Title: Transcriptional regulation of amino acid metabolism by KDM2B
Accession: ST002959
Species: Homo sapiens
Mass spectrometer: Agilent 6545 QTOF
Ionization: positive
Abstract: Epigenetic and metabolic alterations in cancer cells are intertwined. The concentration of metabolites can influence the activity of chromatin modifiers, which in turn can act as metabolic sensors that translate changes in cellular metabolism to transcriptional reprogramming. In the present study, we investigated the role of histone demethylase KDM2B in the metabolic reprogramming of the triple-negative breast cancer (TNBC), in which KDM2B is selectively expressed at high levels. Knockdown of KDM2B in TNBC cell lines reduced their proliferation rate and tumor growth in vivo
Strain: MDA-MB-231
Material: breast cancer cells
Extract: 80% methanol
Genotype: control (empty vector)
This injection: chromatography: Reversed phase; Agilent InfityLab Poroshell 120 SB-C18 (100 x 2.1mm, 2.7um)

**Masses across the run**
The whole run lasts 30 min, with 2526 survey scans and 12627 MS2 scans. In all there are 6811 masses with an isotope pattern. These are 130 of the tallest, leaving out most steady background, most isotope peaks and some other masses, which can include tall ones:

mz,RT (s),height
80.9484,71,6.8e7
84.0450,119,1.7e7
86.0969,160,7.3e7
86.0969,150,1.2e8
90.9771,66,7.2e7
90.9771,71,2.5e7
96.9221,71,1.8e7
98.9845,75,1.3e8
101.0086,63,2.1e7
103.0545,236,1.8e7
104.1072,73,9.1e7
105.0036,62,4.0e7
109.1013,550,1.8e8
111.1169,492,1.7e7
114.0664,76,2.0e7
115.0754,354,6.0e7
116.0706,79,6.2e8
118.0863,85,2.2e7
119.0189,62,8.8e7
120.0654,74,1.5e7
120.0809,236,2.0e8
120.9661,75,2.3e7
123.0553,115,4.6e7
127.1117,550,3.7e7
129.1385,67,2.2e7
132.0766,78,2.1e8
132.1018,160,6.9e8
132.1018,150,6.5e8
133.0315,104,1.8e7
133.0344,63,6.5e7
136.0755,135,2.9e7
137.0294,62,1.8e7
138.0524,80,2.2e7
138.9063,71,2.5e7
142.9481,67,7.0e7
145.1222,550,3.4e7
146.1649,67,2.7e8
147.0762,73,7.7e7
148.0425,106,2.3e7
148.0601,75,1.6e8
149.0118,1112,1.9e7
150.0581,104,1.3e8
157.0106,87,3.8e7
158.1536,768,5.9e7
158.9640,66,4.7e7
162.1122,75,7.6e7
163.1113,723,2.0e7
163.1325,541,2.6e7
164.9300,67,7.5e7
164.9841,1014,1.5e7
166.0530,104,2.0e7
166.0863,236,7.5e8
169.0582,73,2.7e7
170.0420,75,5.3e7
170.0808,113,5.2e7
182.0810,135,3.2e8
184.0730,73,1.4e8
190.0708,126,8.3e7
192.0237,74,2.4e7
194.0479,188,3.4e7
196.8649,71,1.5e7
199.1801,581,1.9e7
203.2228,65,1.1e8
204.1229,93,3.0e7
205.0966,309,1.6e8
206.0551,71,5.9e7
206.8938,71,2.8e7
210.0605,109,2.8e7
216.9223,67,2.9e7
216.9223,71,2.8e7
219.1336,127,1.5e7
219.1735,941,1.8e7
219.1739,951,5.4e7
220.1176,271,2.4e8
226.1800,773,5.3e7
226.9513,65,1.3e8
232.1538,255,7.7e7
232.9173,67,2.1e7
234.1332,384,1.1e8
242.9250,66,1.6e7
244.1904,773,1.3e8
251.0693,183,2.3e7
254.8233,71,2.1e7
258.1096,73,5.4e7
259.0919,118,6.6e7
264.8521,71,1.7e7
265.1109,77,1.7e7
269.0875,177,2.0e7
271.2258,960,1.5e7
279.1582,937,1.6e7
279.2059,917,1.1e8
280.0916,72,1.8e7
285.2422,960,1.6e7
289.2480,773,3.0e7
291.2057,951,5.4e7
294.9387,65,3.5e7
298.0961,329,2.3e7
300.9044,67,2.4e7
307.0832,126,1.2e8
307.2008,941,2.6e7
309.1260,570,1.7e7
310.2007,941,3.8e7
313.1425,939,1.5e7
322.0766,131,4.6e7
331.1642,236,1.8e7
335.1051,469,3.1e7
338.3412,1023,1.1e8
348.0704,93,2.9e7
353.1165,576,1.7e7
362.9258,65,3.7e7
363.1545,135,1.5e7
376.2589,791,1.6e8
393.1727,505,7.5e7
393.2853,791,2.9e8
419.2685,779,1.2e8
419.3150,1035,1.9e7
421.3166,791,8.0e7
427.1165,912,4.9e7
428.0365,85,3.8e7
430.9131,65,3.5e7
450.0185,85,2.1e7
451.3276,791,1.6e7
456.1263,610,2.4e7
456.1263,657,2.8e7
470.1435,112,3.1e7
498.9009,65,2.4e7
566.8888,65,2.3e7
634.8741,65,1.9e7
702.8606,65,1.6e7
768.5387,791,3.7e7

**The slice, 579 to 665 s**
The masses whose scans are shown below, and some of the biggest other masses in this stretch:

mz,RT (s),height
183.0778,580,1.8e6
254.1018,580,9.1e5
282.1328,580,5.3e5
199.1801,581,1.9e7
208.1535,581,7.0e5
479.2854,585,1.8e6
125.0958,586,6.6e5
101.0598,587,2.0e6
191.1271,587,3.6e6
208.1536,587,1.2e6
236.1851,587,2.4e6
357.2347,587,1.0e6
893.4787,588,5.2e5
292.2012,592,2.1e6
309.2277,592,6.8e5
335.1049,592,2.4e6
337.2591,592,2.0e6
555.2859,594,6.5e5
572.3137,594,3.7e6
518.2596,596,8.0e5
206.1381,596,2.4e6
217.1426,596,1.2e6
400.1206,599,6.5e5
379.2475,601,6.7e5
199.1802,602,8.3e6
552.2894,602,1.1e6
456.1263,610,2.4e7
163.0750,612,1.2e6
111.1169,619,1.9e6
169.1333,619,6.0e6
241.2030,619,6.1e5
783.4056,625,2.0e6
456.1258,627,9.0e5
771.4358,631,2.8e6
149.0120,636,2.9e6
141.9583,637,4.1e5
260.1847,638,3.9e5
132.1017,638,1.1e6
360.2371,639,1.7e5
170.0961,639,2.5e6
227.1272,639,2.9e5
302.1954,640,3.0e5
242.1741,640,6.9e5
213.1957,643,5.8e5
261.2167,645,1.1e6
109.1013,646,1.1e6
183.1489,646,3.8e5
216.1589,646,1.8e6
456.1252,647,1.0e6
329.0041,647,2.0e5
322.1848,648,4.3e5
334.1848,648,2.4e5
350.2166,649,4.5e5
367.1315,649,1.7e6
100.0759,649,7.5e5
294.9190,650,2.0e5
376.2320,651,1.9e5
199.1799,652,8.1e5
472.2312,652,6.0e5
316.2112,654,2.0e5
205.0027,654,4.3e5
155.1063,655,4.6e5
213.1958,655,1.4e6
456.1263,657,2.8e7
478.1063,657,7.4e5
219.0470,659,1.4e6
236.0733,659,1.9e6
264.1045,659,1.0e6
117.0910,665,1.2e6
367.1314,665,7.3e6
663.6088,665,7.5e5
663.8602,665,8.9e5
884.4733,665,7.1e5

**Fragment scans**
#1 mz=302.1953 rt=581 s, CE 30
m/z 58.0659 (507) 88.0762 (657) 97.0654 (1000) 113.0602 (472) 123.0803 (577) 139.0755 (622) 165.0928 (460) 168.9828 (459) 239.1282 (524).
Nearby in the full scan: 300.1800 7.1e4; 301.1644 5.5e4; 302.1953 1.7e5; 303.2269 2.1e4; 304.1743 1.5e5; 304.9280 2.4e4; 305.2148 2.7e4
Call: Best ion formula, uncertain: C15H28NO5+.
Possible structures (probability): diethyl 2-(2-acetylcyclohexyl)propanedioate, CCOC(=O)C(C(=O)OCC)C1CCCCC1C(C)=O as [M+NH4]+, p=12%; COCCN(CCC(=O)OC)C(=O)C1C(C)OC(C)C1C as [M+H]+, p=4%; other, p=84%
Peaks: 58.0659 = C3H8N+; 88.0762 = C4H10NO+; 97.0654 = C6H9O+; 113.0602 = C6H9O2+; 123.0803 = C8H11O+; 139.0755 = C8H11O2+; 239.1282 = C13H19O4+

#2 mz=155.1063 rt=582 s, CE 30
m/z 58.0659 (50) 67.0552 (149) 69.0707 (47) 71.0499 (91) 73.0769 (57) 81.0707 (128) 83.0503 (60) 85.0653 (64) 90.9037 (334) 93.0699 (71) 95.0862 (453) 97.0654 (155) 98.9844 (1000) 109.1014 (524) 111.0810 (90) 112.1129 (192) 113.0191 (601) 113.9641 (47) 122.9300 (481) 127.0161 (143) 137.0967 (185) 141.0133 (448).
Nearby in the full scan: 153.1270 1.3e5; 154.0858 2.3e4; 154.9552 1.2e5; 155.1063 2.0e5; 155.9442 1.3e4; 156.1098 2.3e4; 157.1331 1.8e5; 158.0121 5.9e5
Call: Composition C9H15O2+; not identified further. Much of the strong signal is not assigned to this ion.

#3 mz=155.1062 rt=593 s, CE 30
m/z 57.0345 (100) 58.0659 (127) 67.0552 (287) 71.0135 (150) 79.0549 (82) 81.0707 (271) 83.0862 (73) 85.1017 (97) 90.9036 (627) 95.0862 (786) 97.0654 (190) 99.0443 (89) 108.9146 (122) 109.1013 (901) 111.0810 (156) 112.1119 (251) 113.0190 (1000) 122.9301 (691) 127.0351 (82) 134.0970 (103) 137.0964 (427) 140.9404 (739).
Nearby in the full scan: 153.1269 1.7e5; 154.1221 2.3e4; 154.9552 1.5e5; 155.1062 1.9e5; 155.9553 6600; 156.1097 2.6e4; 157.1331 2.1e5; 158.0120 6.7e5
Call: Ion C9H15O2+, likely [M+H]+ of C9H14O2; structure open.

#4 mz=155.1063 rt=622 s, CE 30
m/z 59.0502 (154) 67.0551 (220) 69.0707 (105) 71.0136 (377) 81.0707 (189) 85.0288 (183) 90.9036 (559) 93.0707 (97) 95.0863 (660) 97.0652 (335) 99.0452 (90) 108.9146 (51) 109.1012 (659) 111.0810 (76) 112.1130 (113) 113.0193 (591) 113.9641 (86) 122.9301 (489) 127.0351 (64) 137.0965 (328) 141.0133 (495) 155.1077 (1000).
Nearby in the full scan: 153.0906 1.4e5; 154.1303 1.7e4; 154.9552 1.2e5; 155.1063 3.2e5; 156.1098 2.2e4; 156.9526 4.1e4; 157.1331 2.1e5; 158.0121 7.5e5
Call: Ion C9H15O2+, likely [M+H]+ of C9H14O2; structure open.
Peaks: 59.0502 = C3H7O+ (loss of C6H8O); 67.0551 = C5H7+ (loss of C4H8O2); 69.0707 = C5H9+ (loss of C4H6O2); 71.0136 = C3H3O2+ (loss of C6H12); 81.0707 = C6H9+ (loss of C3H6O2); 85.0288 = C4H5O2+ (loss of C5H10); 93.0707 = C7H9+ (loss of C2H6O2); 95.0863 = C7H11+ (loss of C2H4O2); 97.0652 = C6H9O+ (loss of C3H6O); 99.0452 = C5H7O2+ (loss of C4H8); 109.1012 = C8H13+ (loss of CH2O2); 111.0810 = C7H11O+ (loss of C2H4O); 137.0965 = C9H13O+ (loss of H2O); 155.1077 = precursor

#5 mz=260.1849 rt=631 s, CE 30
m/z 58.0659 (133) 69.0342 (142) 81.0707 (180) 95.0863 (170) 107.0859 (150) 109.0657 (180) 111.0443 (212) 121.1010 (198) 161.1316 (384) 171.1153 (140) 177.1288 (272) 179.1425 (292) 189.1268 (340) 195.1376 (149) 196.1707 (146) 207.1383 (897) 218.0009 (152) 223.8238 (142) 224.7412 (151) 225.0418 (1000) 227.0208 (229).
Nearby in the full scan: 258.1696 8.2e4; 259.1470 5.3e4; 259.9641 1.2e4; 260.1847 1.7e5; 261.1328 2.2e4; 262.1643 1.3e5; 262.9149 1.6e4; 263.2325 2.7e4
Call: Best ion formula, uncertain: C13H26NO4+.

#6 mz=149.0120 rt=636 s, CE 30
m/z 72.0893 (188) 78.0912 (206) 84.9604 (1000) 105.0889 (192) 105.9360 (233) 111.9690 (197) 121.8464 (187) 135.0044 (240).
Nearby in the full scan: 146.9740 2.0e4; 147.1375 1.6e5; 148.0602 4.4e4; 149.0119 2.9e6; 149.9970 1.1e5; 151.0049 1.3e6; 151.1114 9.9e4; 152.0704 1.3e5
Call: Likely inorganic or metal-containing ion. A better scan would help confirm this.

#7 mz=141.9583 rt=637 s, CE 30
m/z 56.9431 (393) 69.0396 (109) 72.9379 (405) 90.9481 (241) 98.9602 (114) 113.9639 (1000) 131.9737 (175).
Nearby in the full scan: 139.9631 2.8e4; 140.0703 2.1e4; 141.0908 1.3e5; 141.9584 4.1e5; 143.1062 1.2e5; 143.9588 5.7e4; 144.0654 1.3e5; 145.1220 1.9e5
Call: Likely inorganic or metal-containing ion.

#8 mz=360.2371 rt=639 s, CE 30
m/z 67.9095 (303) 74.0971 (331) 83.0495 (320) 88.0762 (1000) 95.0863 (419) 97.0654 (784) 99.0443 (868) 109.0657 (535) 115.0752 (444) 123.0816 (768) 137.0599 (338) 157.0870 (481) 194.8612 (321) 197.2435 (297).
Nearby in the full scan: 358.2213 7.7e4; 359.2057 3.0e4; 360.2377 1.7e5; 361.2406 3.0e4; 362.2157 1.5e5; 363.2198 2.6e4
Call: Best ion formula, uncertain: C18H34NO6+.
Possible structures for C18H33NO6 [M+H]+ (probability): OCC1NC(C(O)CCCCC2CCCC3(CCCO3)O2)C(O)C1O, p=11%; other, p=89%
Peaks: 74.0971 = C4H12N+; 83.0495 = C5H7O+; 88.0762 = C4H10NO+; 95.0863 = C7H11+; 97.0654 = C6H9O+; 99.0443 = C5H7O2+; 109.0657 = C7H9O+; 115.0752 = C6H11O2+; 123.0816 = C8H11O+; 137.0599 = C8H9O2+; 157.0870 = C8H13O3+

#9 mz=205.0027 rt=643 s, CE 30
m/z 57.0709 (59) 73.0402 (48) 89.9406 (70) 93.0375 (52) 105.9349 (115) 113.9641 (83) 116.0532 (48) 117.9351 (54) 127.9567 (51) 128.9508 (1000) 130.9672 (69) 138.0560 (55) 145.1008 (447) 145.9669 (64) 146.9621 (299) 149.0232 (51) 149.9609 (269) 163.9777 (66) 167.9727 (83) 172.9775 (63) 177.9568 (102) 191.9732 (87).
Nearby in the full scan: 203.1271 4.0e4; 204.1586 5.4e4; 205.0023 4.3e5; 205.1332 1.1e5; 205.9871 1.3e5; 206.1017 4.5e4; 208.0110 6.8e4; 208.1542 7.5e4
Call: Likely inorganic or metal-containing ion.

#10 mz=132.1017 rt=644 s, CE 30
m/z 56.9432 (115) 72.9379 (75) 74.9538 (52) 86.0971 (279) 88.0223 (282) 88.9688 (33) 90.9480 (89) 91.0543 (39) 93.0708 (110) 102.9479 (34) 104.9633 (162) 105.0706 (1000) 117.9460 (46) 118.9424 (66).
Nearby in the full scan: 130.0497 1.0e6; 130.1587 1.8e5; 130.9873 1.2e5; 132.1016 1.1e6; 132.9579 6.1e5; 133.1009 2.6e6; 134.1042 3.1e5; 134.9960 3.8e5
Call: Composition C6H14NO2+; not identified further. Much of the strong signal is not assigned to this ion.

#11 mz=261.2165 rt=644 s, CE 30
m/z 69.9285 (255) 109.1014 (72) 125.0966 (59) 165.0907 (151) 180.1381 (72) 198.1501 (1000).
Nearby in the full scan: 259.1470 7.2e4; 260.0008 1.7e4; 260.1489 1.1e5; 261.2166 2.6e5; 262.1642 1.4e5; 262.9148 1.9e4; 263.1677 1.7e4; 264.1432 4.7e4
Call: Candidate ion formulas, none certain: C13H29N2O3+ 0.24.

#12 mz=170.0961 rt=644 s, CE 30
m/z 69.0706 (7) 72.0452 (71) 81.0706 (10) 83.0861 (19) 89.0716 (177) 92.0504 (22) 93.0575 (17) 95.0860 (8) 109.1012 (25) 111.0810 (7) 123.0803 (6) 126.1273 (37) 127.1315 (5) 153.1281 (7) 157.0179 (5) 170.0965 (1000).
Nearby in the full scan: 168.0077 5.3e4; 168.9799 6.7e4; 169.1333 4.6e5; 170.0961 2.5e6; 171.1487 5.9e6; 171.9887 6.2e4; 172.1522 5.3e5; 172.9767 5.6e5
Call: Composition C12H12N+; not identified further.

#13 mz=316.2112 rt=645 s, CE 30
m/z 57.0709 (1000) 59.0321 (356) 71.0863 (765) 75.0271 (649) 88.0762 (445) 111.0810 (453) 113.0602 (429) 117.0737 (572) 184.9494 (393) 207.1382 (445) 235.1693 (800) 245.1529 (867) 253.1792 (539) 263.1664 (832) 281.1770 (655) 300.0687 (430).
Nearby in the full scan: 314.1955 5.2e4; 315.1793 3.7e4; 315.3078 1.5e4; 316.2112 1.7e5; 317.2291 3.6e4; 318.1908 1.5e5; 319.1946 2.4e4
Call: Composition C16H30NO5+; not identified further.

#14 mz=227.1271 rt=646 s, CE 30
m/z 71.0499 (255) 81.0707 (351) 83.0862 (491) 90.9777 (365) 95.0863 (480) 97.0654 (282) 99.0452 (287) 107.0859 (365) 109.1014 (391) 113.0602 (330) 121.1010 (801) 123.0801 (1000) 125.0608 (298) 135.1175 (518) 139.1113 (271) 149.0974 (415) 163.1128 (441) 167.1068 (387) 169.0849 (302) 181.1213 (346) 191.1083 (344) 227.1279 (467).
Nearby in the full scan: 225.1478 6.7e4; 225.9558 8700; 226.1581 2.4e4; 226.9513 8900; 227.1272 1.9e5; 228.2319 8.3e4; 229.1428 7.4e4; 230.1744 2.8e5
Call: Composition C12H19O4+; not identified further. Possibly formed in the source.
Peaks: 71.0499 = C4H7O+; 81.0707 = C6H9+; 83.0862 = C6H11+; 95.0863 = C7H11+; 97.0654 = C6H9O+; 99.0452 = C5H7O2+; 107.0859 = C8H11+; 109.1014 = C8H13+; 113.0602 = C6H9O2+; 121.1010 = C9H13+; 123.0801 = C8H11O+; 125.0608 = C7H9O2+; 135.1175 = C10H15+ (loss of C2H4O4); 139.1113 = C9H15O+ (loss of C3H4O3); 149.0974 = C10H13O+ (loss of C2H6O3); 163.1128 = C11H15O+ (loss of CH2O2 + H2O); 167.1068 = C10H15O2+ (loss of C2H4O2); 191.1083 = C12H15O2+ (loss of 2 H2O); 227.1279 = precursor

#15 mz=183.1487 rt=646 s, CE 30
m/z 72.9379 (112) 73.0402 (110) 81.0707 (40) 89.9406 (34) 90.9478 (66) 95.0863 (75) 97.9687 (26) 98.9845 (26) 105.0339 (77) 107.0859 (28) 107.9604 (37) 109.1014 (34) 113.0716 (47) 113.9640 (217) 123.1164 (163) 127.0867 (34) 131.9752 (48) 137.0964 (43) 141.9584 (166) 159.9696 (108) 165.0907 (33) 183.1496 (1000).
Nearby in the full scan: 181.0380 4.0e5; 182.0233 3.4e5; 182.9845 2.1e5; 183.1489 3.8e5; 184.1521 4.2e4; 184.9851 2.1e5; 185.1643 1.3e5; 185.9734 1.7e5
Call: Best ion formula, uncertain: C10H19N2O+.

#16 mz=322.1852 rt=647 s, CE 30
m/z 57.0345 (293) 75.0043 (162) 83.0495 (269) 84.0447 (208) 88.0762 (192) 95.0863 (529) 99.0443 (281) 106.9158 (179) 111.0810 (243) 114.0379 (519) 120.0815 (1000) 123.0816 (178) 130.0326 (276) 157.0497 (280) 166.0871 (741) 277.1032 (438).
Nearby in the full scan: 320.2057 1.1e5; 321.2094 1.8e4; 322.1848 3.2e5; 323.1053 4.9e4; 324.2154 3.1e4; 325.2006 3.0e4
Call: Best ion formula, uncertain: C14H28NO7+.
Peaks: 57.0345 = C3H5O+; 83.0495 = C5H7O+; 84.0447 = C4H6NO+; 88.0762 = C4H10NO+; 95.0863 = C7H11+; 99.0443 = C5H7O2+; 111.0810 = C7H11O+; 120.0815 = C8H10N+; 123.0816 = C8H11O+; 157.0497 = C7H9O4+; 166.0871 = C9H12NO2+

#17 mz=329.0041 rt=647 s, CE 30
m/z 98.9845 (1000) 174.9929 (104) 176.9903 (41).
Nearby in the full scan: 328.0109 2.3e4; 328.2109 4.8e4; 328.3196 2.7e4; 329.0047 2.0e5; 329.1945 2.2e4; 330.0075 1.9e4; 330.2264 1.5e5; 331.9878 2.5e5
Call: Likely inorganic or metal-containing ion. A better scan would help confirm this.

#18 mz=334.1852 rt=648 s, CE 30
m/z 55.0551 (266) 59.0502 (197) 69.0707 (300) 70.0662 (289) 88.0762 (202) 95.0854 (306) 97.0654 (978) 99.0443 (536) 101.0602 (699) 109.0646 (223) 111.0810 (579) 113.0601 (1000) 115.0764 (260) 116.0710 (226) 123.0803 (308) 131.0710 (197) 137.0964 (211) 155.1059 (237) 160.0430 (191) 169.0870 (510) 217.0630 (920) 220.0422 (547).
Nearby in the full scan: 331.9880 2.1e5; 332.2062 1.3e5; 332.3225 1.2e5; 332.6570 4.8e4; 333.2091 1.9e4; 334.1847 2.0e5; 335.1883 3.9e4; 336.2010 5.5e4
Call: Best ion formula, uncertain: C15H28NO7+. This spectrum alone may not be enough to confirm it.
Peaks: 55.0551 = C4H7+; 59.0502 = C3H7O+; 69.0707 = C5H9+; 95.0854 = C7H11+; 97.0654 = C6H9O+; 99.0443 = C5H7O2+; 101.0602 = C5H9O2+; 109.0646 = C7H9O+; 111.0810 = C7H11O+; 113.0601 = C6H9O2+; 115.0764 = C6H11O2+; 123.0803 = C8H11O+; 131.0710 = C6H11O3+; 137.0964 = C9H13O+; 169.0870 = C9H13O3+

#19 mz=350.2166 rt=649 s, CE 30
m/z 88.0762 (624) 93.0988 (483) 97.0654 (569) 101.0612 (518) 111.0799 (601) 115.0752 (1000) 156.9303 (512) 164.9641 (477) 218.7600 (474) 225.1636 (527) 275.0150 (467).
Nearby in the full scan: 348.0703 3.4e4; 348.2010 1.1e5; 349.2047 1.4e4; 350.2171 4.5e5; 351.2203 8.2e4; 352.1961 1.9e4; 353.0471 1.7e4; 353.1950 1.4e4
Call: Best ion formula, uncertain: C16H32NO7+. A better scan would help confirm this. Much of the strong signal is not assigned to this ion.

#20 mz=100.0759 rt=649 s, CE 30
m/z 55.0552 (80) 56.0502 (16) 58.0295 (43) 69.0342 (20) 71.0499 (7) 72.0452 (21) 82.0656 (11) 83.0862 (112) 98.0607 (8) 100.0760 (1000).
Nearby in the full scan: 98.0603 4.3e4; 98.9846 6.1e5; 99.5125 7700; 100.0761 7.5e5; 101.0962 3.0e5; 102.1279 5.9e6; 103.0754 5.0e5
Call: Best ion formula, uncertain: C5H10NO+.
Peaks: 55.0552 = C4H7+ (loss of CH3NO); 56.0502 = C3H6N+ (loss of C2H4O); 58.0295 = C2H4NO+ (loss of C3H6); 69.0342 = C4H5O+ (loss of CH5N); 71.0499 = C4H7O+ (loss of CH3N); 72.0452 = C3H6NO+ (loss of C2H4); 82.0656 = C5H8N+ (loss of H2O); 100.0760 = precursor

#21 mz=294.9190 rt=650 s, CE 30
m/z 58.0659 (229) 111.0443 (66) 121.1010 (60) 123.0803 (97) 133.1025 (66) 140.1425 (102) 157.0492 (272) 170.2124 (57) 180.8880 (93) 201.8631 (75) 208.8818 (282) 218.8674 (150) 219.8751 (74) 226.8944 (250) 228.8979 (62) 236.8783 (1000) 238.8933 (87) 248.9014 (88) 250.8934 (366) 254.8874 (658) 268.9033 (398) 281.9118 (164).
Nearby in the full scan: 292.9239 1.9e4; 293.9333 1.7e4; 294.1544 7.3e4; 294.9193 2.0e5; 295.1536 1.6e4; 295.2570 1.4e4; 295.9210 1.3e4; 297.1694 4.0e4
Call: Likely inorganic or metal-containing ion.

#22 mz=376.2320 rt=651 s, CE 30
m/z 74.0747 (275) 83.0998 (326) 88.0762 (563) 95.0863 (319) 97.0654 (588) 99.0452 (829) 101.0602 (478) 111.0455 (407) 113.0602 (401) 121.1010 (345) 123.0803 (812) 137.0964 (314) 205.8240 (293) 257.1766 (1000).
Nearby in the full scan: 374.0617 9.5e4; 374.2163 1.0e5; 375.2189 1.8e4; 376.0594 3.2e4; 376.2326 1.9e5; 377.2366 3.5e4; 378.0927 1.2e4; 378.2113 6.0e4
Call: Composition C18H34NO7+; not identified further.
Peaks: 95.0863 = C7H11+; 97.0654 = C6H9O+; 99.0452 = C5H7O2+; 101.0602 = C5H9O2+; 113.0602 = C6H9O2+; 121.1010 = C9H13+; 123.0803 = C8H11O+; 137.0964 = C9H13O+; 257.1766 = C14H25O4+

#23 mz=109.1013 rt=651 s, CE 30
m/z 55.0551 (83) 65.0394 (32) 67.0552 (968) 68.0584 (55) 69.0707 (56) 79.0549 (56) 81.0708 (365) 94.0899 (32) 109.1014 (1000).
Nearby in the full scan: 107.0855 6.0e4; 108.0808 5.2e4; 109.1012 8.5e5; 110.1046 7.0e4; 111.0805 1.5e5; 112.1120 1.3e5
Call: Composition C8H13+; not identified further.
Peaks: 55.0551 = C4H7+ (loss of C4H6); 67.0552 = C5H7+ (loss of C3H6); 69.0707 = C5H9+ (loss of C3H4); 79.0549 = C6H7+ (loss of C2H6); 81.0708 = C6H9+ (loss of C2H4); 109.1014 = precursor

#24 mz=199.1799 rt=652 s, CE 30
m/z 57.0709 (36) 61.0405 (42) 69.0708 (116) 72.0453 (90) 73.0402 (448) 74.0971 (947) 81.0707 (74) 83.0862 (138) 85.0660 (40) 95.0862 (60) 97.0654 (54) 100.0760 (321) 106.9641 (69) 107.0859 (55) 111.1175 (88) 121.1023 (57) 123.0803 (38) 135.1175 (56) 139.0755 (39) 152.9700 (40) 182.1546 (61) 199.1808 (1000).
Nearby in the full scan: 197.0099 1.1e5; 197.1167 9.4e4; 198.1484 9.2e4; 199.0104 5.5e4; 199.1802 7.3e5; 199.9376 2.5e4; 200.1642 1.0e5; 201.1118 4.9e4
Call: Ion C11H23N2O+, likely [M+H]+ of C11H22N2O; structure open.
Possible structures for C11H22N2O [M+H]+ (probability): 3-cyclohexyl-1,1-diethylurea, CCN(CC)C(=O)NC1CCCCC1, p=10%; other, p=90%
Peaks: 69.0708 = C5H9+; 72.0453 = C3H6NO+; 73.0402 = C2H5N2O+; 74.0971 = C4H12N+; 81.0707 = C6H9+; 83.0862 = C6H11+; 85.0660 = C5H9O+; 95.0862 = C7H11+; 97.0654 = C6H9O+; 100.0760 = C5H10NO+ (loss of C6H13N); 107.0859 = C8H11+; 111.1175 = C8H15+ (loss of C3H8N2O); 121.1023 = C9H13+; 135.1175 = C10H15+; 182.1546 = C11H20NO+ (loss of NH3); 199.1808 = precursor

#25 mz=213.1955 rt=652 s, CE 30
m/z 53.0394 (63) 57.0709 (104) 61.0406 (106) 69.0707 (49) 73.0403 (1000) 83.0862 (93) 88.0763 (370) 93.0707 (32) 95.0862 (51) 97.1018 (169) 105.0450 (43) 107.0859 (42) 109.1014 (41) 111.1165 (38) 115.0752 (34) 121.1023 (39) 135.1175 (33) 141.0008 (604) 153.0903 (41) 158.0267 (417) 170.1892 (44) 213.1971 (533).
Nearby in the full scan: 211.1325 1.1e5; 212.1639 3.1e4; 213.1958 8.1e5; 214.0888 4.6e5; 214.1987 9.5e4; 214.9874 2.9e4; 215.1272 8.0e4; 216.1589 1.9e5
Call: Ion C12H25N2O+, likely [M+H]+ of C12H24N2O; structure open.
Possible structures for C12H24N2O [M+H]+ (probability): CCCCCCCCC=CCNC(N)=O (in silico), p=11%; 5-nonyl-4,5-dihydro-1,3-oxazol-2-amine, CCCCCCCCCC1CN=C(N)O1, p=3%; other, p=86%
Peaks: 53.0394 = C4H5+; 57.0709 = C4H9+; 69.0707 = C5H9+; 73.0403 = C2H5N2O+; 83.0862 = C6H11+; 88.0763 = C4H10NO+; 95.0862 = C7H11+; 97.1018 = C7H13+; 107.0859 = C8H11+; 109.1014 = C8H13+; 213.1971 = precursor

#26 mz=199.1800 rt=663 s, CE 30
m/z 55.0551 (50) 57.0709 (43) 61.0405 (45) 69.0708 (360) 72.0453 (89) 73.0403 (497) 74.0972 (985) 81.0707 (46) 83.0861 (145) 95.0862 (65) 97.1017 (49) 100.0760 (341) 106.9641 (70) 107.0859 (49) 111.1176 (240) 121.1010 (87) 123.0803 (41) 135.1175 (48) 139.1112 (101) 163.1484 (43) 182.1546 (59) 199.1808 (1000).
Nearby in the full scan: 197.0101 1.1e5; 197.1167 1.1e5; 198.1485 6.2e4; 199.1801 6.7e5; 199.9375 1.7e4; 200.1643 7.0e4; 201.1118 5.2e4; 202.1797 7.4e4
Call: Ion C11H23N2O+, likely [M+H]+ of C11H22N2O; structure open.
Possible structures for C11H22N2O [M+H]+ (probability): 3-cyclohexyl-1,1-diethylurea, CCN(CC)C(=O)NC1CCCCC1, p=10%; other, p=90%
Peaks: 55.0551 = C4H7+; 57.0709 = C4H9+; 69.0708 = C5H9+; 72.0453 = C3H6NO+; 73.0403 = C2H5N2O+; 74.0972 = C4H12N+; 81.0707 = C6H9+; 83.0861 = C6H11+; 95.0862 = C7H11+; 97.1017 = C7H13+; 100.0760 = C5H10NO+ (loss of C6H13N); 107.0859 = C8H11+; 111.1176 = C8H15+ (loss of C3H8N2O); 121.1010 = C9H13+; 135.1175 = C10H15+; 182.1546 = C11H20NO+ (loss of NH3); 199.1808 = precursor

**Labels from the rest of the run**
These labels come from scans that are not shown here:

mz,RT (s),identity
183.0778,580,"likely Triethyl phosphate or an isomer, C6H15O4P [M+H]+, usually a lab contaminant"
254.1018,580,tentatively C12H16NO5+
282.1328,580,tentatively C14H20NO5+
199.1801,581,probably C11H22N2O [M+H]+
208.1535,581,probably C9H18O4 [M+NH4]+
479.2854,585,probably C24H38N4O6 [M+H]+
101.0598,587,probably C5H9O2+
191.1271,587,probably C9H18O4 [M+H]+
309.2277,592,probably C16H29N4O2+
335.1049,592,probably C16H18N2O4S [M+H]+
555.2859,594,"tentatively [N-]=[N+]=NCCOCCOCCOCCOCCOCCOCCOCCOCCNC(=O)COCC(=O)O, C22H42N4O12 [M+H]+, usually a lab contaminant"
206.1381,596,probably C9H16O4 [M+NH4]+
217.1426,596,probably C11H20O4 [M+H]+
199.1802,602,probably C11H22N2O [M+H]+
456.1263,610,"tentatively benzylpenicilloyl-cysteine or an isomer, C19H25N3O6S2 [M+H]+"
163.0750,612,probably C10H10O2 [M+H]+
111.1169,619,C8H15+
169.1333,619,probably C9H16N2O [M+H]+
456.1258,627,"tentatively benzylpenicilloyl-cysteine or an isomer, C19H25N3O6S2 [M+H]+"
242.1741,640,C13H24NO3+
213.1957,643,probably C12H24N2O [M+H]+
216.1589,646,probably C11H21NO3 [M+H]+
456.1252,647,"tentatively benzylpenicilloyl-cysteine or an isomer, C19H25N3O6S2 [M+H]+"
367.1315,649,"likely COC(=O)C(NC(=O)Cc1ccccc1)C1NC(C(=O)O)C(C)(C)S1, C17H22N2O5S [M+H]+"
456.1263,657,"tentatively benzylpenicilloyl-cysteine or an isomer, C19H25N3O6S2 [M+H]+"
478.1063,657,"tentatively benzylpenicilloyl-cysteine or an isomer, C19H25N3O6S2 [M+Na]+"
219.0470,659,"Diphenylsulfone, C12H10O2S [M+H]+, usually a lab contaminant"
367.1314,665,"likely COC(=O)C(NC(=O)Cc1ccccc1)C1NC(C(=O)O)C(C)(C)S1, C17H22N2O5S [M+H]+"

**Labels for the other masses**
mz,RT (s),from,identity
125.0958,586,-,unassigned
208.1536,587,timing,probably [M+NH4]+ of the molecule that gives 191.1271 (C9H18O4)
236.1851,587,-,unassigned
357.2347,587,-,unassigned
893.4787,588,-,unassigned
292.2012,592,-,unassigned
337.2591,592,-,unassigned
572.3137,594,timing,"probably [M+NH4]+ of the molecule that gives 555.2859 (C22H42N4O12), usually a lab contaminant"
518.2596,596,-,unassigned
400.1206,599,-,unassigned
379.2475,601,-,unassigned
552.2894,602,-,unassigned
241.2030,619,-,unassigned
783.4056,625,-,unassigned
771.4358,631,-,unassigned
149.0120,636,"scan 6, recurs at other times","probably an inorganic or metal-containing ion (perhaps background, or a peak's tail)"
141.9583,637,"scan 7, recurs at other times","probably an inorganic or metal-containing ion (perhaps background, or a peak's tail)"
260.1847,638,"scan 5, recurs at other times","tentatively C13H26NO4+ (perhaps background, or a peak's tail)"
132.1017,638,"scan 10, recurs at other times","probably C6H14NO2+ (the spectrum may be mixed) (perhaps background, or a peak's tail)"
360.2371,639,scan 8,tentatively C18H34NO6+
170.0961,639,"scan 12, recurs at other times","probably C12H12N+ (perhaps background, or a peak's tail)"
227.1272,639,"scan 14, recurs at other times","C12H19O4+ (perhaps background, or a peak's tail)"
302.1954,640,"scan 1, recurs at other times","tentatively C15H28NO5+ (perhaps background, or a peak's tail)"
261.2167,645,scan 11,unassigned
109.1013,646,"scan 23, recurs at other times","C8H13+ (perhaps background, or a peak's tail)"
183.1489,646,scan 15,tentatively C10H19N2O+
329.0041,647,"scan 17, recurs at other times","probably an inorganic or metal-containing ion (perhaps background, or a peak's tail)"
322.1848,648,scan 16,tentatively C14H28NO7+
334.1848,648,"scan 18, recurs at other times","tentatively C15H28NO7+ (perhaps background, or a peak's tail)"
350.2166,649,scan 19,tentatively C16H32NO7+ (the spectrum may be mixed)
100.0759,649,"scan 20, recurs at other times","tentatively C5H10NO+ (perhaps background, or a peak's tail)"
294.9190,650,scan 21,probably an inorganic or metal-containing ion
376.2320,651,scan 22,C18H34NO7+
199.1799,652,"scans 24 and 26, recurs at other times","probably C11H22N2O [M+H]+ (perhaps background, or a peak's tail)"
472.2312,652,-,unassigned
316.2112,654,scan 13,probably C16H30NO5+
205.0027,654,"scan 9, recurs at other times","probably an inorganic or metal-containing ion (perhaps background, or a peak's tail)"
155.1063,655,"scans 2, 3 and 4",probably C9H14O2 [M+H]+
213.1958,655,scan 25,probably C12H24N2O [M+H]+
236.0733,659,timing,"probably [M+NH4]+ of the molecule that gives 219.0470 (Diphenylsulfone), usually a lab contaminant"
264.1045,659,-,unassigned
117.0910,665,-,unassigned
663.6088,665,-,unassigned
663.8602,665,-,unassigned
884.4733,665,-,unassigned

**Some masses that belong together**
- At 587 s, 2 masses probably come from one molecule, C9H18O4: 191.1271 [M+H]+ and 208.1536 [M+NH4]+.
- At 594 s, 2 masses probably come from one molecule, tentatively [N-]=[N+]=NCCOCCOCCOCCOCCOCCOCCOCCOCCNC(=O)COCC(=O)O (C22H42N4O12), usually a lab contaminant: 555.2859 [M+H]+ and 572.3137 [M+NH4]+.
- At 659 s, 2 masses probably come from one molecule, Diphenylsulfone (C12H10O2S), usually a lab contaminant: 219.0470 [M+H]+ and 236.0733 [M+NH4]+.